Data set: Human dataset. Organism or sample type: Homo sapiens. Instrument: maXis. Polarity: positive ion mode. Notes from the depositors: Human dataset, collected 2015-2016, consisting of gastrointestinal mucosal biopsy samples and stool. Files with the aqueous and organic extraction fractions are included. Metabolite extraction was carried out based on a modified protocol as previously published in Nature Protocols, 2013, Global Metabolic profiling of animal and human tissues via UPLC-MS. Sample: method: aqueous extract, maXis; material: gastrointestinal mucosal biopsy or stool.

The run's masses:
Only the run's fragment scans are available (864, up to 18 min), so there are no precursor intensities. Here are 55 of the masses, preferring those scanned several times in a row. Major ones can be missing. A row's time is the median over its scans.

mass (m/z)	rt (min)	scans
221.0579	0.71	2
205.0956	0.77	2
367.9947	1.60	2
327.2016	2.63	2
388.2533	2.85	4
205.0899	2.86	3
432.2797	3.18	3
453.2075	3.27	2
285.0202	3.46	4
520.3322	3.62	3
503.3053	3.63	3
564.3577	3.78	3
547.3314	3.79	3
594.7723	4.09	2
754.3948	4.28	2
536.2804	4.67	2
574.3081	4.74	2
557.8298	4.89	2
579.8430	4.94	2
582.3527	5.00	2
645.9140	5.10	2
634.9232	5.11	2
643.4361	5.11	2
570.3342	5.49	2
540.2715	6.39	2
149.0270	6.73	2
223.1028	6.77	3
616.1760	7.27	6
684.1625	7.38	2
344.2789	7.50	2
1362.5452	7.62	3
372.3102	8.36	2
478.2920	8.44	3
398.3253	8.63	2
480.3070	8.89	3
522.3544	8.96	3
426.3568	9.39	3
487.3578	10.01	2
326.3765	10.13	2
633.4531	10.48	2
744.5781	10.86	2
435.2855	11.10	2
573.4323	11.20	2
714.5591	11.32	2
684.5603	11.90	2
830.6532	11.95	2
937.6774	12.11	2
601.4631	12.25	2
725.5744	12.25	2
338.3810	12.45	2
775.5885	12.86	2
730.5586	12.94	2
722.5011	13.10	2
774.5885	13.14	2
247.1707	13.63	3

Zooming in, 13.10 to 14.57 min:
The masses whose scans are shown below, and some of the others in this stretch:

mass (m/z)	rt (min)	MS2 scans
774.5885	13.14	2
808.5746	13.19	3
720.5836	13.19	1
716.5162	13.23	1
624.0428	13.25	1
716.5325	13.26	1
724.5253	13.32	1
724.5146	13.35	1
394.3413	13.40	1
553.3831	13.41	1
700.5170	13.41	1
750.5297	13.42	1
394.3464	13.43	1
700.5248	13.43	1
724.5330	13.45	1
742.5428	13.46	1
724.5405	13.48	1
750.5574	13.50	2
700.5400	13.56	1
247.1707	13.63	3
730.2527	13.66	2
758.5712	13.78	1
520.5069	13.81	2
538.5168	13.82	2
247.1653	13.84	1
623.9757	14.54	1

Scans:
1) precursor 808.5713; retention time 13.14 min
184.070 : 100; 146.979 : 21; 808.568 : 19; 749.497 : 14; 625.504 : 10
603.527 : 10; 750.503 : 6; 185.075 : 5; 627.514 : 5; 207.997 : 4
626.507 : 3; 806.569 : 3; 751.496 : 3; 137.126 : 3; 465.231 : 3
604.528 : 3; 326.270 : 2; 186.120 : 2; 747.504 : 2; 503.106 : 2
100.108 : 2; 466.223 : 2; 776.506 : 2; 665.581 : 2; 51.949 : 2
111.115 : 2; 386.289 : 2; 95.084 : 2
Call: Ion formula probably C42H83NO11P+. This scan alone may not settle the call.

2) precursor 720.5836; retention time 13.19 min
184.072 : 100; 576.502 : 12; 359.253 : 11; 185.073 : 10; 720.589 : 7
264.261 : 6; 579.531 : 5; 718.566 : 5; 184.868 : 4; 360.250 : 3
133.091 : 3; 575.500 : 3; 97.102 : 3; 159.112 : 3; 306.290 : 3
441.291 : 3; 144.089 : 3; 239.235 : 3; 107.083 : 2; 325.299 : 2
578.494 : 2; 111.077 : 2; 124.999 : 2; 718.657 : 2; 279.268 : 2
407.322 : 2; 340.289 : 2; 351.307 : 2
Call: Probably PC O-32:0, C40H82NO7P, as [M+H]+. (p = 0.74).
Assigned peaks:
720.589: C40H83NO7P+ (precursor)
579.531: C37H71O4+
184.072: C5H15NO4P+

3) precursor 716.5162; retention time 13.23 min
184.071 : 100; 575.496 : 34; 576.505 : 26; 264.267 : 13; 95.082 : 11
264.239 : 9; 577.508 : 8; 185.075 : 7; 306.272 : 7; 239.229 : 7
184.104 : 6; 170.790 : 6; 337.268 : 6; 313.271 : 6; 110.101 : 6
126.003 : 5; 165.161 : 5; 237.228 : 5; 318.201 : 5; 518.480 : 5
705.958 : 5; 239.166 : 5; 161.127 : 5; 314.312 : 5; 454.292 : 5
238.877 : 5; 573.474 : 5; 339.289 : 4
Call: Ion formula probably C39H75NO8P+. (p = 0.80). Likely class: Glycerophospholipids.
Assigned peaks:
454.292: C21H45NO7P+
339.289: C21H39O3+
313.271: C19H37O3+
264.267: C18H34N+
184.071: C5H15NO4P+

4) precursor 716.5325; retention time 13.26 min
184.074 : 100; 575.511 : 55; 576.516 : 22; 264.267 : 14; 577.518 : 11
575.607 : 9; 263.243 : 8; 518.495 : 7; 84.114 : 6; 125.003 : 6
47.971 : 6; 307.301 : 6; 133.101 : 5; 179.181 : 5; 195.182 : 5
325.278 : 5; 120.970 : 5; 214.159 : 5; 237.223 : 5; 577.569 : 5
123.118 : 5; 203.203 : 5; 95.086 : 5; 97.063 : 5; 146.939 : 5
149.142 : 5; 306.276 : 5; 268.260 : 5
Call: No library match. No confident formula. Mass differences fit C2H8NO4P to 575.511. Small ions: 133.101 C10H13+, 123.118 C9H15+, 95.086 C7H11+.

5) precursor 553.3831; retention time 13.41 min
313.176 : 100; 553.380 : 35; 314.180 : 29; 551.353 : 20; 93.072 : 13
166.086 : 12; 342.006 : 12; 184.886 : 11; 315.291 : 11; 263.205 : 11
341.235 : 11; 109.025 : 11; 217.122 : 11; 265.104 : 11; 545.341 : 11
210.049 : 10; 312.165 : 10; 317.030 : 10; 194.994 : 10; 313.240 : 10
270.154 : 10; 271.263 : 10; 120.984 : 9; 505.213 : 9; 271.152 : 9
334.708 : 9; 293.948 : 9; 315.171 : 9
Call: Ion formula probably C30H58NaO5S+. This scan alone may not settle the call. Much of the strong signal is not assigned to this ion.

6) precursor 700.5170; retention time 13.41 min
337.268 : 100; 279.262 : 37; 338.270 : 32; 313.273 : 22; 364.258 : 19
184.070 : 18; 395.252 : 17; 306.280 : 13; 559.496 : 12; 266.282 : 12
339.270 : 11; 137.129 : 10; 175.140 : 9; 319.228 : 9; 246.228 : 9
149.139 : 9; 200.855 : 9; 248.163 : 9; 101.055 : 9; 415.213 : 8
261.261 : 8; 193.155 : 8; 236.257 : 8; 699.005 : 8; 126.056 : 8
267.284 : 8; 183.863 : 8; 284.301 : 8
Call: Ion formula probably C35H74NO12+. The call may need more than this one scan. Much of the strong signal is not assigned to this ion.

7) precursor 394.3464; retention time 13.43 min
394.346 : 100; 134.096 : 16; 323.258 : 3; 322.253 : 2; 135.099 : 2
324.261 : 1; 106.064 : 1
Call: Tentatively DODPA, CC(C)(C)CC(C)(C)c1ccc(Nc2ccc(C(C)(C)CC(C)(C)C)cc2)cc1 (C28H43N, [M+H]+). (p = 0.57). Likely class: Benzene and substituted derivatives.
Ranked candidates for C28H43N [M+H]+:
0.57 DODPA, CC(C)(C)CC(C)(C)c1ccc(Nc2ccc(C(C)(C)CC(C)(C)C)cc2)cc1
0.12 CCCCCC(C)(C)c1ccc(Nc2ccc(C(C)(C)CCCCC)cc2)cc1
0.04 CCC(C)(C)C(C)(C)c1ccc(Nc2ccc(C(C)(C)C(C)(C)CC)cc2)cc1
0.27 not listed
Assigned peaks:
394.346: C28H44N+ (precursor)
322.253: C23H32N+ (loss of C5H12)
134.096: C9H12N+

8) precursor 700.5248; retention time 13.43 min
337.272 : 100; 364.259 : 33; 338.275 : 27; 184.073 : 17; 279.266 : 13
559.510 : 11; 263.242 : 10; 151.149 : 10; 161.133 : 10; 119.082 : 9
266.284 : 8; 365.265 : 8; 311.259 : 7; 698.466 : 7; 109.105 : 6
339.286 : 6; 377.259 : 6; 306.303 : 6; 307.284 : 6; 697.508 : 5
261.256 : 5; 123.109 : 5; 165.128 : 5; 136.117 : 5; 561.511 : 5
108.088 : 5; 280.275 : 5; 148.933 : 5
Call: Composition C39H75NO7P+; not identified further. (p = 0.98). Likely class: Glycerophospholipids.
Assigned peaks:
559.510: C37H67O3+
339.286: C21H39O3+
337.272: C21H37O3+
311.259: C19H35O3+
279.266: C19H35O+
266.284: C18H36N+
261.256: C19H33+
184.073: C5H15NO4P+
165.128: C11H17O+
161.133: C12H17+
151.149: C11H19+

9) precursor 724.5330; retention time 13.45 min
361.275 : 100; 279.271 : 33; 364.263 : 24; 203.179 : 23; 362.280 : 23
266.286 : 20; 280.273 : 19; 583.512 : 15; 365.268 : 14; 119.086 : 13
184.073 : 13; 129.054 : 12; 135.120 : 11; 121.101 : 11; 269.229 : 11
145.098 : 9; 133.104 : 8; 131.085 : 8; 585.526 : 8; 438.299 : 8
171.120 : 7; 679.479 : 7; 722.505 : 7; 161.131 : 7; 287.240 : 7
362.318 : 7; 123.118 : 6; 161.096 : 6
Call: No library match. No confident formula. Mass differences fit C2H8NO4P to 583.512. Small ions: 131.085 C10H11+, 123.118 C9H15+, 121.101 C9H13+, 119.086 C9H11+.

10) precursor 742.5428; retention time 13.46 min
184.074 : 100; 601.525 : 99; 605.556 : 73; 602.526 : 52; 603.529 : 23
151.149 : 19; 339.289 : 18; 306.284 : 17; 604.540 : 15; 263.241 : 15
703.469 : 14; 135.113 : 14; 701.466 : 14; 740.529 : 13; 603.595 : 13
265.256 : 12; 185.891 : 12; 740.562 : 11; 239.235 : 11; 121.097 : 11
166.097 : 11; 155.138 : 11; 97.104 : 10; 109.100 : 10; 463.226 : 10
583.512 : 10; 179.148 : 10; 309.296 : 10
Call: Ion formula probably C41H77NO8P+. This scan alone may not settle the call.

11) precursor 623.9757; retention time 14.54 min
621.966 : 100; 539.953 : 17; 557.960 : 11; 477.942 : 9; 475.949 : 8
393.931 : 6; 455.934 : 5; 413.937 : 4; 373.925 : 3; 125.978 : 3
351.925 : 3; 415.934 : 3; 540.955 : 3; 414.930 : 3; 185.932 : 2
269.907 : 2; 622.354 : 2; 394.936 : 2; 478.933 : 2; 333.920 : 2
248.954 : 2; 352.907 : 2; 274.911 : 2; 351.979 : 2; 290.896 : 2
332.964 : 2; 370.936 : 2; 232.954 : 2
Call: Reads as inorganic or metal-containing ion. (p = 0.80)

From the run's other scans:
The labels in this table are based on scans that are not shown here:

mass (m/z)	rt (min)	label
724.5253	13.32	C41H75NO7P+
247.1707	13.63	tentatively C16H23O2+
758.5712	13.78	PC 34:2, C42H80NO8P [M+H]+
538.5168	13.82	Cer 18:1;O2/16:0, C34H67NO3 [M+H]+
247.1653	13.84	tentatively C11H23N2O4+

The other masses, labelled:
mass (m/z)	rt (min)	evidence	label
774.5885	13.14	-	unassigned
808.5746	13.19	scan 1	tentatively C42H83NO11P+
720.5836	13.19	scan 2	likely PC O-32:0, C40H82NO7P [M+H]+
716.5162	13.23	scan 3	tentatively C39H75NO8P+
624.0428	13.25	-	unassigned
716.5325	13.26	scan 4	unassigned
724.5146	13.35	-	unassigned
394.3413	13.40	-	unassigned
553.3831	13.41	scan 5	tentatively C30H58NaO5S+ (the spectrum may be mixed)
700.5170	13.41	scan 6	tentatively C35H74NO12+ (the spectrum may be mixed)
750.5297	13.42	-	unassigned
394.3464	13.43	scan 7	tentatively DODPA, C28H43N [M+H]+, usually a lab contaminant
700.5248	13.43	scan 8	C39H75NO7P+
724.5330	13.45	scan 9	unassigned
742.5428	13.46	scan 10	tentatively C41H77NO8P+
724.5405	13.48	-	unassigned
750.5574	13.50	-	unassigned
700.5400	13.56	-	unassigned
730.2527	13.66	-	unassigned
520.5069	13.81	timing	probably [M+H-H2O]+ of the molecule that gives 538.5168 (Cer 18:1;O2/16:0)
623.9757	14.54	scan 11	probably an inorganic or metal-containing ion

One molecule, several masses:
- At 13.82 min, 2 masses probably come from one molecule, Cer 18:1;O2/16:0 (C34H67NO3): 538.5168 [M+H]+ and 520.5069 [M+H-H2O]+.